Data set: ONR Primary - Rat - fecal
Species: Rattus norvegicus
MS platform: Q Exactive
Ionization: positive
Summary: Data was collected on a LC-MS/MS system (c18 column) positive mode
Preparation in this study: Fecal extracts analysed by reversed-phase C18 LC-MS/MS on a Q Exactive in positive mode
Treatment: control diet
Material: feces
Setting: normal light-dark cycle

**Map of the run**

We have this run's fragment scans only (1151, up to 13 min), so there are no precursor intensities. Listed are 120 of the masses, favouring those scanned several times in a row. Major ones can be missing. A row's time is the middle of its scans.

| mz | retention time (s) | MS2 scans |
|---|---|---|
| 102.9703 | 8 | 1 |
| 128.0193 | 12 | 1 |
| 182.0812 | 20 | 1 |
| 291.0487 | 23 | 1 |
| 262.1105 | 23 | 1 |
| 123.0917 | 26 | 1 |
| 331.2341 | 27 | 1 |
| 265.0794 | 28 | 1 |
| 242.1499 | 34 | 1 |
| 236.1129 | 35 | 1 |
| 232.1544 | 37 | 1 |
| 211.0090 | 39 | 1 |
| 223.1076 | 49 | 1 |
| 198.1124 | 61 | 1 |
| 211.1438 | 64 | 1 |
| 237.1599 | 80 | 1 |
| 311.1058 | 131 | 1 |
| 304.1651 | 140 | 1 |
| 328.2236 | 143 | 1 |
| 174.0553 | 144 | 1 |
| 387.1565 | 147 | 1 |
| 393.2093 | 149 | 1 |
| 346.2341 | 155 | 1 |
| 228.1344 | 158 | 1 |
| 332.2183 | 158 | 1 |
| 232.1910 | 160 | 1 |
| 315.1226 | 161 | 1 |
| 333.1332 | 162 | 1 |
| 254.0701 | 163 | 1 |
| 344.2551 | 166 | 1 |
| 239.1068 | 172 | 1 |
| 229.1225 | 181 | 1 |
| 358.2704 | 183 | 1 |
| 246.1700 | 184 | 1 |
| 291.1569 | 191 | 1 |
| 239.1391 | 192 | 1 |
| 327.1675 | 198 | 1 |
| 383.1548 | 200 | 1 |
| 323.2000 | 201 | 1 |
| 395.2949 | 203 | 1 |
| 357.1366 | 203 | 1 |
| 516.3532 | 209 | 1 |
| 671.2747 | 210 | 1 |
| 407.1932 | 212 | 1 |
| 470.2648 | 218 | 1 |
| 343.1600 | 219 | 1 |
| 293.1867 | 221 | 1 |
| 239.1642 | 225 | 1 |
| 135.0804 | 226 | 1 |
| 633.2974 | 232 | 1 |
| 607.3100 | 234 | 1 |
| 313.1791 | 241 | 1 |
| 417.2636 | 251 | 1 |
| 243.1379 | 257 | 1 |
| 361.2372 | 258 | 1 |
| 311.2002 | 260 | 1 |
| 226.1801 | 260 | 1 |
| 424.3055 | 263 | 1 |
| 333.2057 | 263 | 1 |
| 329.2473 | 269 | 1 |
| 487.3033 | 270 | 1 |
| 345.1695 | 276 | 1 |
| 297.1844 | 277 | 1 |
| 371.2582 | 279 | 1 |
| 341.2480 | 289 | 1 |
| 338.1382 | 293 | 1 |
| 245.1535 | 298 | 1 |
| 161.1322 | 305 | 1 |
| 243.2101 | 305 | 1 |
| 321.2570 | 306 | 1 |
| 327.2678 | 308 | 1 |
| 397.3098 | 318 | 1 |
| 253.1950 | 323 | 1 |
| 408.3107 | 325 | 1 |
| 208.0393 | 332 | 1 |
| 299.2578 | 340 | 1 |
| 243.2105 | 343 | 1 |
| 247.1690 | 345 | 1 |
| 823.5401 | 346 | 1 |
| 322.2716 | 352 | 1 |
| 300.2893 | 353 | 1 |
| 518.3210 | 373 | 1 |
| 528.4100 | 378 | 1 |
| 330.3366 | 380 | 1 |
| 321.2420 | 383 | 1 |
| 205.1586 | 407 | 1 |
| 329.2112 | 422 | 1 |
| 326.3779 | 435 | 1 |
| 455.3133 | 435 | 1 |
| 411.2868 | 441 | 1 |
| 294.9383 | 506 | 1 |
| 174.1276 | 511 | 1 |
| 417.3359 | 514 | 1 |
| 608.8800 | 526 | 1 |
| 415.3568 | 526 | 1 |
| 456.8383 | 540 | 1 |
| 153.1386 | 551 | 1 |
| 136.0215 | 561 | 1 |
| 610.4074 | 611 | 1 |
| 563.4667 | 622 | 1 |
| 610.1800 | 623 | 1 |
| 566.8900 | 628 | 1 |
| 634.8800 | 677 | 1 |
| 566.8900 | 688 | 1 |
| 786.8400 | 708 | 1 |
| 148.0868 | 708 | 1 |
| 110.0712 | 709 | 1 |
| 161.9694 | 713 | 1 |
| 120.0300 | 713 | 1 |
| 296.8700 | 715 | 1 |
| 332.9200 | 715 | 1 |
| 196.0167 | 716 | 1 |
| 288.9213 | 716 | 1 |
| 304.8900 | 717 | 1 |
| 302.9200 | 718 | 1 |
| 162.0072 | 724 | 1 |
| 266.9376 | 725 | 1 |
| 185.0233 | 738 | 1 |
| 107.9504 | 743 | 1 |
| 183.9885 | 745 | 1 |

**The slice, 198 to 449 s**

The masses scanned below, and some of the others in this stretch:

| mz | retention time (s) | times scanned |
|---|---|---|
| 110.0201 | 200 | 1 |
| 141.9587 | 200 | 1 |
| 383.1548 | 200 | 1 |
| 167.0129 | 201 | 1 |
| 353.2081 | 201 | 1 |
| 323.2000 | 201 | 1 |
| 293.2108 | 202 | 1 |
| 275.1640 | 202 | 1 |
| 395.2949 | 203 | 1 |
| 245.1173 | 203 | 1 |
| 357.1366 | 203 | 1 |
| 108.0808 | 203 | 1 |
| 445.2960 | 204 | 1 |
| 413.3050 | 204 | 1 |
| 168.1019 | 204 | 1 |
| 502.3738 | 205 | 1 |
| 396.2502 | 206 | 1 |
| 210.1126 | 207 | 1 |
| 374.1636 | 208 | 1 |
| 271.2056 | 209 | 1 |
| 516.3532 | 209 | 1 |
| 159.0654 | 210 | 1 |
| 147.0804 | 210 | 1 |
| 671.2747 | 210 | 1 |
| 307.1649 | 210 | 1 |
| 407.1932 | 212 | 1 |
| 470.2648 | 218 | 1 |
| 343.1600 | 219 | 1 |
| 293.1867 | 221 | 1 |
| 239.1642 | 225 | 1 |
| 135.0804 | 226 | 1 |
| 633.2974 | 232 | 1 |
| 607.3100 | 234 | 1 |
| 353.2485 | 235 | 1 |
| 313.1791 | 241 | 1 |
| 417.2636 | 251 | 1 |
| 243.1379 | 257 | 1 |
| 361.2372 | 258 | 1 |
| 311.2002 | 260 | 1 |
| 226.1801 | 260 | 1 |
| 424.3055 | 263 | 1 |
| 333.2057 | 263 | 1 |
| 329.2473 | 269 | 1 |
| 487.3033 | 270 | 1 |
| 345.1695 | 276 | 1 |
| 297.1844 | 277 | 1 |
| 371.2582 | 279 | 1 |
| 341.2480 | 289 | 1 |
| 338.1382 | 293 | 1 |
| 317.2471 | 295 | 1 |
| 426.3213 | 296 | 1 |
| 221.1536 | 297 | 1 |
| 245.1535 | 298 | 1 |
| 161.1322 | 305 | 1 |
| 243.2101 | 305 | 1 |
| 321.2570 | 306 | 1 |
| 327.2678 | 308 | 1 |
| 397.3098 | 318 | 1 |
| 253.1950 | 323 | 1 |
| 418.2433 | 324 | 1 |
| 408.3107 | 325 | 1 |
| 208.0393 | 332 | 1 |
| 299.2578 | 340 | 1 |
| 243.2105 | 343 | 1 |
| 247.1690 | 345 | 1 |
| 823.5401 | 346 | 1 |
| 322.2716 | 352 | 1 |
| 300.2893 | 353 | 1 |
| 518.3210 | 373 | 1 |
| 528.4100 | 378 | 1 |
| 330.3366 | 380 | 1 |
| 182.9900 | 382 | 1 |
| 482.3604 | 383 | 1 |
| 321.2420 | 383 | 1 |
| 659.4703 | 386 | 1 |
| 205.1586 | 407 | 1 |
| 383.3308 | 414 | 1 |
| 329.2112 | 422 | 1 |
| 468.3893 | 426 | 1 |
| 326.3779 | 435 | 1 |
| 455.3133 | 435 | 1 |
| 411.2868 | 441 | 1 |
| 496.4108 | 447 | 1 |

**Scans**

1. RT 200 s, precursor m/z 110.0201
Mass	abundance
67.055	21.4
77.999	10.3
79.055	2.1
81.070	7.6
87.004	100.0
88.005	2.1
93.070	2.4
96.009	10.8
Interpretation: Reads as inorganic or metal-containing ion. A better scan would help confirm this. Confidence 0.90.

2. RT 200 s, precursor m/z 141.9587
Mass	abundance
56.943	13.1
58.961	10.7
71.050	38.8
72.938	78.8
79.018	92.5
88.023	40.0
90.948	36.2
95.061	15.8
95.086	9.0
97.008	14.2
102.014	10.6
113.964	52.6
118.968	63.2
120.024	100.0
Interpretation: Reads as inorganic or metal-containing ion. A better scan would help confirm this. Confidence 0.78.

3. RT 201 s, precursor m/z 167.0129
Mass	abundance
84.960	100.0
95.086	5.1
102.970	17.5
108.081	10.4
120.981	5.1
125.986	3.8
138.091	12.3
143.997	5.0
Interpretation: Reads as inorganic or metal-containing ion. Confidence 0.80.

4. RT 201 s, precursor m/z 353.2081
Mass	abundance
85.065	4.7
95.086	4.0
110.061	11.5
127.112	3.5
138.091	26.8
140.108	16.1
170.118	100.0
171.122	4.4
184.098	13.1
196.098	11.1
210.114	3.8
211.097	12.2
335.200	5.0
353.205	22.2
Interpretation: Formula candidates: C18H29N2O5+ 0.63. If right, neutral C18H28N2O5, [M+H]+. If C18H29N2O5+: fragment formulas: 211.097 C11H15O4+, 196.098 C10H14NO3+, 184.098 C9H14NO3+, 170.118 C9H16NO2+, 140.108 C8H14NO+, 138.091 C8H12NO+, 110.061 C6H8NO+, 85.065 C5H9O+.

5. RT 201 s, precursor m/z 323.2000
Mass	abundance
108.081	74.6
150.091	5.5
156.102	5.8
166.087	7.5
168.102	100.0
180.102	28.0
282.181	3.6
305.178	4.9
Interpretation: By mass alone: 108.081 C7H10N+.

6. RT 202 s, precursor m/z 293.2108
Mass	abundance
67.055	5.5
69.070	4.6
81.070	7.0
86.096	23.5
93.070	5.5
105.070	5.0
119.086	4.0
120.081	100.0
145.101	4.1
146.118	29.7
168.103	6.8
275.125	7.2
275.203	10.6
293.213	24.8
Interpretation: By mass alone: 93.070 C7H9+, 86.096 C5H12N+, 81.070 C6H9+, 67.055 C5H7+. Often a marker: 86.096 (leucine or isoleucine immonium); isomers are possible.

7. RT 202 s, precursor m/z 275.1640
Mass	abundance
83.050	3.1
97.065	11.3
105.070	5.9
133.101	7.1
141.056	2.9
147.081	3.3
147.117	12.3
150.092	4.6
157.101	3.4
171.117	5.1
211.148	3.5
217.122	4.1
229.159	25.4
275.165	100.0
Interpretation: The ion is C17H23O3+. Confidence 1.00.
Assigned peaks: m/z 83.050 C5H7O+ | m/z 97.065 C6H9O+ | m/z 105.070 C8H9+ | m/z 133.101 C10H13+ | m/z 147.081 C10H11O+ | m/z 147.117 C11H15+ | m/z 157.101 C12H13+ | m/z 171.117 C13H15+ | m/z 211.148 C16H19+ (loss of CH2O2 + H2O) | m/z 217.122 C14H17O2+ (loss of C3H6O) | m/z 229.159 C16H21O+ (loss of CH2O2) | m/z 275.165 C17H23O3+ (precursor)

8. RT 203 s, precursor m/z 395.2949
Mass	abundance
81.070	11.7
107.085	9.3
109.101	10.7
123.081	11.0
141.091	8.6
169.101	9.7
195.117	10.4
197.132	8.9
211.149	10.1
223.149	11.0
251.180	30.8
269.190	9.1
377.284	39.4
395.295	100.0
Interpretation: Tentative composition C27H39O2+. Confidence 0.74.
Assigned peaks: m/z 81.070 C6H9+ | m/z 107.085 C8H11+ | m/z 109.101 C8H13+ | m/z 123.081 C8H11O+ | m/z 141.091 C8H13O2+ | m/z 169.101 C13H13+ | m/z 195.117 C15H15+ | m/z 197.132 C15H17+ | m/z 211.149 C16H19+ | m/z 223.149 C17H19+ | m/z 251.180 C19H23+ | m/z 269.190 C19H25O+ | m/z 377.284 C27H37O+ (loss of H2O) | m/z 395.295 C27H39O2+ (precursor)

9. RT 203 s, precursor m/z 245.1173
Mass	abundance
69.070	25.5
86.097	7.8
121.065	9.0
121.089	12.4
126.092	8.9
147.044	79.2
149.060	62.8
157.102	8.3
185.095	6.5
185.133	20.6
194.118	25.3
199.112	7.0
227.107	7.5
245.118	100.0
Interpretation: The ion is C15H17O3+. Confidence 0.99.
Assigned peaks: m/z 69.070 C5H9+ | m/z 121.065 C8H9O+ | m/z 147.044 C9H7O2+ (loss of C6H10O) | m/z 149.060 C9H9O2+ (loss of C6H8O) | m/z 157.102 C12H13+ (loss of C3H4O3) | m/z 199.112 C14H15O+ (loss of CH2O2) | m/z 227.107 C15H15O2+ (loss of H2O) | m/z 245.118 C15H17O3+ (precursor)

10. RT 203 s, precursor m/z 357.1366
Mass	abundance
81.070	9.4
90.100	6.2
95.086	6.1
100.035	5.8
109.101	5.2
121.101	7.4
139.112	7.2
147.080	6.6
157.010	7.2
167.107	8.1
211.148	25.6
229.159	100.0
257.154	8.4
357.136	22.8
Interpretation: Tentative composition C17H25O6S+. A better scan would help confirm this. Confidence 0.71.
Assigned peaks: m/z 81.070 C6H9+ | m/z 95.086 C7H11+ | m/z 109.101 C8H13+ | m/z 121.101 C9H13+ | m/z 139.112 C9H15O+ | m/z 147.080 C10H11O+ | m/z 167.107 C10H15O2+ | m/z 211.148 C16H19+ | m/z 229.159 C16H21O+ | m/z 257.154 C17H21O2+ | m/z 357.136 C17H25O6S+ (precursor)

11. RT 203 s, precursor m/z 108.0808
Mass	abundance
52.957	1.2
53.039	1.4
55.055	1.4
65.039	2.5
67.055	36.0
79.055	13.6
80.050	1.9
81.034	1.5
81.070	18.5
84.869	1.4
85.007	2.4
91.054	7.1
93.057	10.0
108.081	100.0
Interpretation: The ion is C7H10N+. Confidence 1.00.
Assigned peaks: m/z 65.039 C5H5+ (loss of C2H5N) | m/z 67.055 C5H7+ (loss of C2H3N) | m/z 79.055 C6H7+ (loss of CH3N) | m/z 80.050 C5H6N+ (loss of C2H4) | m/z 81.070 C6H9+ (loss of HCN) | m/z 91.054 C7H7+ (loss of NH3) | m/z 93.057 C6H7N+• | m/z 108.081 C7H10N+ (precursor)

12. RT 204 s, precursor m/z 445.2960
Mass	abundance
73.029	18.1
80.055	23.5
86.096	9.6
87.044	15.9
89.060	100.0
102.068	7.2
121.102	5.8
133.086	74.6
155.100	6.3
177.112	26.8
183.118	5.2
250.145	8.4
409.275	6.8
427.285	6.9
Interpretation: By mass alone: 133.086 C6H13O3+, 121.102 C9H13+, 89.060 C4H9O2+, 87.044 C4H7O2+, 86.096 C5H12N+, 73.029 C3H5O2+. Often a marker: 133.086 (polyethylene glycol unit), 89.060 (polyethylene glycol unit); isomers are possible.

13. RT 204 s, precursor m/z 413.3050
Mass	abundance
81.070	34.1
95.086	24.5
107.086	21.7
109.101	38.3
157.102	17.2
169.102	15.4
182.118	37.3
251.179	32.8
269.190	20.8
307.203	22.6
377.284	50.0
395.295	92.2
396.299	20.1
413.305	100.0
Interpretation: The ion is C27H41O3+. Confidence 1.00. Class: Steroids and steroid derivatives.
Assigned peaks: m/z 81.070 C6H9+ | m/z 95.086 C7H11+ | m/z 107.086 C8H11+ | m/z 109.101 C8H13+ | m/z 157.102 C12H13+ | m/z 169.102 C13H13+ | m/z 251.179 C19H23+ | m/z 269.190 C19H25O+ | m/z 377.284 C27H37O+ (loss of 2 H2O) | m/z 395.295 C27H39O2+ (loss of H2O) | m/z 413.305 C27H41O3+ (precursor)

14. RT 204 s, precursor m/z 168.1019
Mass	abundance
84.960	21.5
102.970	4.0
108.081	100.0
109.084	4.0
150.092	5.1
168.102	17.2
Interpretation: C9H14NO2+; most likely C9H13NO2 as [M+H]+. No structure assigned. Confidence 0.99.
Assigned peaks: m/z 108.081 C7H10N+ (loss of C2H4O2) | m/z 150.092 C9H12NO+ (loss of H2O) | m/z 168.102 C9H14NO2+ (precursor)

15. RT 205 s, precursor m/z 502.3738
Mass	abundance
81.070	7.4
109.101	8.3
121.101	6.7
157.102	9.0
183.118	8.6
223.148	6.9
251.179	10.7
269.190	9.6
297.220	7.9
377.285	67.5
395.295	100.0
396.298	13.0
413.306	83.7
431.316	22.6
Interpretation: C27H52NO7+; most likely C27H48O7 as [M+NH4]+. No structure assigned. Some main peaks are unassigned, so the spectrum may be mixed.

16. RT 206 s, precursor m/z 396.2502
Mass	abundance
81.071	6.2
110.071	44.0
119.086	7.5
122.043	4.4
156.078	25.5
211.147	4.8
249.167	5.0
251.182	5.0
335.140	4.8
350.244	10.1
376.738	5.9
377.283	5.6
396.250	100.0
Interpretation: C20H34N3O5+; most likely C20H33N3O5 as [M+H]+. No structure assigned. Confidence 0.93. Class: Carboxylic acids and derivatives.
Possible structures for C20H33N3O5 [M+H]+ (probability): O=C(O)CCCCCCCCCCCCC(=O)NC(Cc1cnc[nH]1)C(=O)O (in silico) (0.14) | not listed (0.86)
Assigned peaks: m/z 81.071 C6H9+ | m/z 110.071 C5H8N3+ | m/z 119.086 C9H11+ | m/z 350.244 C19H32N3O3+ (loss of CH2O2) | m/z 396.250 C20H34N3O5+ (precursor)

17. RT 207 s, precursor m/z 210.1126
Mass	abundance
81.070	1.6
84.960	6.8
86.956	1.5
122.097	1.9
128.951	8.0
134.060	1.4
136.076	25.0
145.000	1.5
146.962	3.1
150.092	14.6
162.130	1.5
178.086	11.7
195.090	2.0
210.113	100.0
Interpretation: C11H16NO3+; most likely C11H15NO3 as [M+H]+. No structure assigned. Confidence 0.85.
Assigned peaks: m/z 81.070 C6H9+ | m/z 122.097 C8H12N+ (loss of C3H4O3) | m/z 134.060 C8H8NO+ (loss of C3H8O2) | m/z 136.076 C8H10NO+ (loss of C3H6O2) | m/z 150.092 C9H12NO+ (loss of C2H4O2) | m/z 178.086 C10H12NO2+ (loss of CH4O) | m/z 210.113 C11H16NO3+ (precursor)

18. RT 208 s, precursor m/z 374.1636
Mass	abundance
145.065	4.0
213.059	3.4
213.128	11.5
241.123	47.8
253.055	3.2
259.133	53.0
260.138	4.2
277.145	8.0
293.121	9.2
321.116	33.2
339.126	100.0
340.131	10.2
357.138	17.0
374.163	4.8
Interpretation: C17H28NO6S+; most likely C17H24O6S as [M+NH4]+. No structure assigned. Confidence 0.97.
Assigned peaks: m/z 213.128 C15H17O+ | m/z 241.123 C16H17O2+ | m/z 259.133 C16H19O3+ | m/z 293.121 C16H21O3S+ | m/z 321.116 C17H21O4S+ (loss of 2 H2O + NH3) | m/z 339.126 C17H23O5S+ (loss of H2O + NH3) | m/z 357.138 C17H25O6S+ (loss of NH3) | m/z 374.163 C17H28NO6S+ (precursor)

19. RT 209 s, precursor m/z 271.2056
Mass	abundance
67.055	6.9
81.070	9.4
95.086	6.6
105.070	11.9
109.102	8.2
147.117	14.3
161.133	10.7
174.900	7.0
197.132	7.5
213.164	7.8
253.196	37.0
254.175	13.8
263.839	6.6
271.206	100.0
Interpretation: [M+H-H2O]+ of C19H28O2; best candidate, uncertain: androstanedione, CC12CCC3C(CCC4CC(=O)CCC43C)C1CCC2=O. Confidence 0.62. Class: Steroids and steroid derivatives.
Possible structures (probability): androstanedione, CC12CCC3C(CCC4CC(=O)CCC43C)C1CCC2=O as [M+H-H2O]+ (0.62) | C=C1C=C2CCC3C(CCC4(C)C(=O)CCC34)C2CC1 as [M+H]+ (0.07) | CC12CCC3C(CC=C4CCC(O)CC43C)C1CCC2=O as [M+H-H2O]+ (0.06) | C=C1CC2(C)C(=O)CCC2C2CCC3=CCCCC3C12 as [M+H]+ (0.04) | CC12CCC3C4CCC=CC4=CCC3(C)C1CCC2=O as [M+H]+ (0.03) | not listed (0.18)
Assigned peaks: m/z 67.055 C5H7+ | m/z 81.070 C6H9+ | m/z 95.086 C7H11+ | m/z 105.070 C8H9+ | m/z 109.102 C8H13+ | m/z 147.117 C11H15+ | m/z 161.133 C12H17+ | m/z 197.132 C15H17+ (loss of C4H10O) | m/z 213.164 C16H21+ (loss of C3H6O) | m/z 253.196 C19H25+ (loss of H2O) | m/z 271.206 C19H27O+ (precursor)

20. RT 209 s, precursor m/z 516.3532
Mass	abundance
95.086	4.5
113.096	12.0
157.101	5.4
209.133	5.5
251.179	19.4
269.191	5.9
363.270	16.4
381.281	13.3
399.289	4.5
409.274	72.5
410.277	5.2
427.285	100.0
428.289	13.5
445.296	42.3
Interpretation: C27H50NO8+; most likely C27H46O8 as [M+NH4]+. No structure assigned. Confidence 0.87. Class: Steroids and steroid derivatives.
Assigned peaks: m/z 95.086 C7H11+ | m/z 113.096 C7H13O+ | m/z 157.101 C12H13+ | m/z 209.133 C16H17+ | m/z 251.179 C19H23+ | m/z 269.191 C19H25O+ | m/z 399.289 C26H39O3+ | m/z 427.285 C27H39O4+ | m/z 445.296 C27H41O5+

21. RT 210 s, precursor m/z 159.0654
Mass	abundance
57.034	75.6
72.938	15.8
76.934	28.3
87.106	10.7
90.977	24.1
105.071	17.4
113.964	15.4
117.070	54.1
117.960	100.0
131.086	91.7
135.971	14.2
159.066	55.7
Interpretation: Tentative composition C7H11O4+. A better scan would help confirm this.

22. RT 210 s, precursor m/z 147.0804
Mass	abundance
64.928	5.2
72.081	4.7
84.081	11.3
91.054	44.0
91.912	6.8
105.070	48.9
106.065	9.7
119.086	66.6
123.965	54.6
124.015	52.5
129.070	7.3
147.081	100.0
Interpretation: Mass differences fit H2O to 129.070, CO to 119.086, C2H2O to 105.070. By mass alone: 129.070 C10H9+, 119.086 C9H11+, 106.065 C7H8N+, 105.070 C8H9+, 91.054 C7H7+, 84.081 C5H10N+, 72.081 C4H10N+. Often a marker: 91.054 (benzyl or tropylium), 84.081 (lysine or pipecolate immonium); isomers are possible.

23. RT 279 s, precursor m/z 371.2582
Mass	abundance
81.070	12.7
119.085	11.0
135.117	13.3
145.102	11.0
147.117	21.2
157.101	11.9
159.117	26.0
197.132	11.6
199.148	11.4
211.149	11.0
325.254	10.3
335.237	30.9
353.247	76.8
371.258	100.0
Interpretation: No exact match. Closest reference: 9-acetyl-17-hydroxy-10,14-dimethyl-20-oxahexacyclo[11.9.0.0<2,10>.0<4,9>.0<14, 19>.0<19,21>]docosane, CC(=O)C12CCCCC1CC1C3CC4OC45CC(O)CCC5(C)C3CCC12C ([M+H]+ 387.2894), shifted by -16.0313 (-CH4). Ion C24H35O3+, neutral C24H34O3. Treat the relationship as a lead only.
Assigned peaks: m/z 81.070 C6H9+ | m/z 119.085 C9H11+ | m/z 135.117 C10H15+ | m/z 145.102 C11H13+ | m/z 147.117 C11H15+ | m/z 157.101 C12H13+ | m/z 159.117 C12H15+ | m/z 197.132 C15H17+ | m/z 199.148 C15H19+ | m/z 211.149 C16H19+ | m/z 325.254 C23H33O+ (loss of CH2O2) | m/z 335.237 C24H31O+ (loss of 2 H2O) | m/z 353.247 C24H33O2+ (loss of H2O) | m/z 371.258 C24H35O3+ (precursor)

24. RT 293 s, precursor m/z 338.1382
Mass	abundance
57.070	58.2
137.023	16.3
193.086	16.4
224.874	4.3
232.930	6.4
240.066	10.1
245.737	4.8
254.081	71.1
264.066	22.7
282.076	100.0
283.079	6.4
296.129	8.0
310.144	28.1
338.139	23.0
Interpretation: The ion is C20H20NO4+. Confidence 0.92.
Assigned peaks: m/z 57.070 C4H9+ | m/z 137.023 C7H5O3+ | m/z 193.086 C11H13O3+ | m/z 240.066 C14H10NO3+ (loss of C6H10O) | m/z 254.081 C15H12NO3+ (loss of C5H8O) | m/z 264.066 C16H10NO3+ (loss of C4H10O) | m/z 282.076 C16H12NO4+ (loss of C4H8) | m/z 296.129 C18H18NO3+ (loss of C2H2O) | m/z 310.144 C19H20NO3+ (loss of CO) | m/z 338.139 C20H20NO4+ (precursor)

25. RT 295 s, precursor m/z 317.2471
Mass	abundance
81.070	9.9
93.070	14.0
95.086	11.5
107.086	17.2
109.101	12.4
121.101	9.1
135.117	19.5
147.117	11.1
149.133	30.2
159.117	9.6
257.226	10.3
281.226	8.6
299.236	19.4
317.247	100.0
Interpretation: The ion is C21H33O2+. Confidence 1.00.
Assigned peaks: m/z 81.070 C6H9+ | m/z 93.070 C7H9+ | m/z 95.086 C7H11+ | m/z 107.086 C8H11+ | m/z 109.101 C8H13+ | m/z 121.101 C9H13+ | m/z 135.117 C10H15+ | m/z 147.117 C11H15+ | m/z 149.133 C11H17+ | m/z 159.117 C12H15+ | m/z 257.226 C19H29+ (loss of C2H4O2) | m/z 281.226 C21H29+ (loss of 2 H2O) | m/z 299.236 C21H31O+ (loss of H2O) | m/z 317.247 C21H33O2+ (precursor)

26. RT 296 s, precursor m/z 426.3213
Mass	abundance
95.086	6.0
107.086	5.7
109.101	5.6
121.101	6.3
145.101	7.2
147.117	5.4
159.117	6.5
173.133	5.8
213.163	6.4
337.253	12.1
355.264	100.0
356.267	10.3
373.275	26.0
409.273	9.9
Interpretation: C24H40O5, seen as [M+NH4]+. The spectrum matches cholic acid, CC(CCC(=O)O)C1CCC2C3C(O)CC4CC(O)CCC4(C)C3CC(O)C12C (MSI level 2). Belongs to Lipids and lipid-like molecules > Steroids and steroid derivatives.
Assigned peaks: m/z 95.086 C7H11+ | m/z 107.086 C8H11+ | m/z 109.101 C8H13+ | m/z 121.101 C9H13+ | m/z 145.101 C11H13+ | m/z 147.117 C11H15+ | m/z 159.117 C12H15+ | m/z 173.133 C13H17+ | m/z 213.163 C16H21+ | m/z 337.253 C24H33O+ | m/z 355.264 C24H35O2+ | m/z 373.275 C24H37O3+ (loss of 2 H2O + NH3)

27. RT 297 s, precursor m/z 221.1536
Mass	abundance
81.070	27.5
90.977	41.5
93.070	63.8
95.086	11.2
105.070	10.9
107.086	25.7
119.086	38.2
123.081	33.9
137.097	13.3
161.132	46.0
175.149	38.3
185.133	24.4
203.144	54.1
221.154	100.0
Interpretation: The ion is C14H21O2+. Confidence 0.99.
Assigned peaks: m/z 81.070 C6H9+ | m/z 93.070 C7H9+ | m/z 95.086 C7H11+ | m/z 105.070 C8H9+ | m/z 107.086 C8H11+ | m/z 119.086 C9H11+ | m/z 123.081 C8H11O+ (loss of C6H10O) | m/z 137.097 C9H13O+ (loss of C5H8O) | m/z 161.132 C12H17+ (loss of C2H4O2) | m/z 175.149 C13H19+ (loss of CH2O2) | m/z 185.133 C14H17+ (loss of 2 H2O) | m/z 203.144 C14H19O+ (loss of H2O) | m/z 221.154 C14H21O2+ (precursor)

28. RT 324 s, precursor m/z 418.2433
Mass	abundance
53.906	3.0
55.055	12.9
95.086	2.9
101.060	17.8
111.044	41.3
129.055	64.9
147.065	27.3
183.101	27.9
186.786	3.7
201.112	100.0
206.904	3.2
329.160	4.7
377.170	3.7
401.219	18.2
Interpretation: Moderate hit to (AA-BD)2 cylic, O=C1CCCCC(=O)OCCCCOC(=O)CCCCC(=O)OCCCCO1; C20H32O8 as [M+NH4]+. The formula is firmer than the structure.
Assigned peaks: m/z 55.055 C4H7+ | m/z 101.060 C5H9O2+ | m/z 111.044 C6H7O2+ | m/z 129.055 C6H9O3+ | m/z 147.065 C6H11O4+ | m/z 183.101 C10H15O3+ | m/z 201.112 C10H17O4+

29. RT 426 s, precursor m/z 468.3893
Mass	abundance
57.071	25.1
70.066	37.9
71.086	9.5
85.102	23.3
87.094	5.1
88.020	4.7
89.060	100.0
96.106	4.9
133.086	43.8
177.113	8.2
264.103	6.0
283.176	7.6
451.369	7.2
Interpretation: The ion is C24H54NO7+. Confidence 1.00. Class: Organooxygen compounds.
Assigned peaks: m/z 57.071 C4H9+ | m/z 71.086 C5H11+ | m/z 85.102 C6H13+ | m/z 283.176 C12H27O7+

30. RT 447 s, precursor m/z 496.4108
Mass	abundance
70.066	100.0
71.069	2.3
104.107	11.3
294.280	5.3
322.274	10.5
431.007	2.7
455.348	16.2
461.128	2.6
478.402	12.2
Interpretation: Tentative composition C28H54N3O4+. Confidence 0.76.
Assigned peaks: m/z 70.066 C4H8N+ | m/z 104.107 C5H14NO+ | m/z 294.280 C19H36NO+ | m/z 322.274 C20H36NO2+ | m/z 478.402 C28H52N3O3+ (loss of H2O)

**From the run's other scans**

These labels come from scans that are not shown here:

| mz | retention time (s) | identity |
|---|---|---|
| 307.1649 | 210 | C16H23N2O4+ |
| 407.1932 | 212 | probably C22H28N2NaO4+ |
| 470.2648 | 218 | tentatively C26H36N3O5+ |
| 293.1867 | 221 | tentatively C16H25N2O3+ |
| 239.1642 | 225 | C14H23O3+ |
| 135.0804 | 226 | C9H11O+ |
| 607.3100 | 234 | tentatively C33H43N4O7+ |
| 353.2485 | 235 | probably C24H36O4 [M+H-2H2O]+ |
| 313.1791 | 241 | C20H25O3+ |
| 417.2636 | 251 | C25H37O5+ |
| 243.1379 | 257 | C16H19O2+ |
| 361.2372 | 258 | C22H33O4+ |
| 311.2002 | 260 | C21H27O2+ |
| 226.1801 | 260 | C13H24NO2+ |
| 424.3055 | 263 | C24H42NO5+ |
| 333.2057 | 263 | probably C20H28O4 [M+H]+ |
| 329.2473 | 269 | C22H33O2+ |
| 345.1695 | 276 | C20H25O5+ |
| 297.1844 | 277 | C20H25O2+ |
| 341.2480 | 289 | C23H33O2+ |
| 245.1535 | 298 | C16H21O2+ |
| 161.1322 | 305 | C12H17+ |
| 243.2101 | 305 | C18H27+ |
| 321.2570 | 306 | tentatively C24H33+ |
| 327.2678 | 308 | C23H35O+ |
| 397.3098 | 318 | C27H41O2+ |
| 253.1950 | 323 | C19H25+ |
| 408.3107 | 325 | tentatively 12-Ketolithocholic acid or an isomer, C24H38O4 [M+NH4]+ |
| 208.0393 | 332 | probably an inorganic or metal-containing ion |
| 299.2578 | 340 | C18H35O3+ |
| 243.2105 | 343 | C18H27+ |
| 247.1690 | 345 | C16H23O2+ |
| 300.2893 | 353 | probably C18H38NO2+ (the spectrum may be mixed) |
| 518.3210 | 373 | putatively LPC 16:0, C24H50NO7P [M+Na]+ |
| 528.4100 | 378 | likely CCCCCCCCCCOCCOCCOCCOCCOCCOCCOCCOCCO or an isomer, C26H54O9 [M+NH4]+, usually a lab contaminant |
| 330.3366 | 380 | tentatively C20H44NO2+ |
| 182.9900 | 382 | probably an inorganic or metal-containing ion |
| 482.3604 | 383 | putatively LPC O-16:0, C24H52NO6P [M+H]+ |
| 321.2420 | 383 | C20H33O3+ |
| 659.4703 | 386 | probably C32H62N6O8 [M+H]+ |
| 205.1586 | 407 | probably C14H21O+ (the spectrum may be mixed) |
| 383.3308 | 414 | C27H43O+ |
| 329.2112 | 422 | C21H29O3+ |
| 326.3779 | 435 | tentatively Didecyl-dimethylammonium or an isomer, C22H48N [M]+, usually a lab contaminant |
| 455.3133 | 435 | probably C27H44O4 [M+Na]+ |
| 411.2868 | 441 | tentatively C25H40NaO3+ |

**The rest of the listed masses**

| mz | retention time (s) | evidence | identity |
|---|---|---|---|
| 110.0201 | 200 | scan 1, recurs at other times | probably an inorganic or metal-containing ion (perhaps background, or a peak's tail) |
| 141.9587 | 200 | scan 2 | probably an inorganic or metal-containing ion |
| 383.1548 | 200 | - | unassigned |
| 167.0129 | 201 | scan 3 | probably an inorganic or metal-containing ion |
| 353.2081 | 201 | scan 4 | unassigned |
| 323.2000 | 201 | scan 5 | unassigned |
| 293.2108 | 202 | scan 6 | unassigned |
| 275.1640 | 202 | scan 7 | C17H23O3+ |
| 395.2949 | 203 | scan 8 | tentatively C27H39O2+ |
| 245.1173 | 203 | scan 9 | C15H17O3+ |
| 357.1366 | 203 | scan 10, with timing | probably [M+H]+ of the molecule that gives 374.1636 (C17H24O6S) |
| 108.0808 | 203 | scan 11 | C7H10N+ |
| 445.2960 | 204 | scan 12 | unassigned |
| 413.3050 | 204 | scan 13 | C27H41O3+ |
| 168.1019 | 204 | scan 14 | probably C9H13NO2 [M+H]+ |
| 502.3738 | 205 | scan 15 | probably C27H48O7 [M+NH4]+ (the spectrum may be mixed) |
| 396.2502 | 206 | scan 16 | probably C20H33N3O5 [M+H]+ |
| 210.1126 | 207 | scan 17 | probably C11H15NO3 [M+H]+ |
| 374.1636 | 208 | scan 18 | probably C17H24O6S [M+NH4]+ |
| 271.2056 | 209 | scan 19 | tentatively androstanedione, C19H28O2 [M+H-H2O]+ |
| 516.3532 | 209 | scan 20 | probably C27H46O8 [M+NH4]+ |
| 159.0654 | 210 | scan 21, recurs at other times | tentatively C7H11O4+ (perhaps background, or a peak's tail) |
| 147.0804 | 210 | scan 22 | unassigned |
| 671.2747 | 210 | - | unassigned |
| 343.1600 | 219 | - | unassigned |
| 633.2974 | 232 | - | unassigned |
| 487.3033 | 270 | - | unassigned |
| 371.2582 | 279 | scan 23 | probably C24H34O3 [M+H]+ |
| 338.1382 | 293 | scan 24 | C20H20NO4+ |
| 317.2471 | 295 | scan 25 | C21H33O2+ |
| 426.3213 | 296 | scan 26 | putatively cholic acid, C24H40O5 [M+NH4]+ |
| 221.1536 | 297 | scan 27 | C14H21O2+ |
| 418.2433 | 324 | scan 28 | tentatively (AA-BD)2 cylic or an isomer, C20H32O8 [M+NH4]+, usually a lab contaminant |
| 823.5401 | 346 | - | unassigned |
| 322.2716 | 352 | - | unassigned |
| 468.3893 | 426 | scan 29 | C24H54NO7+ |
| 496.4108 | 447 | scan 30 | tentatively C28H54N3O4+ |

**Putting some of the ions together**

- At 208 s, 2 masses probably come from one molecule, C17H24O6S: 374.1636 [M+NH4]+ and 357.1366 [M+H]+.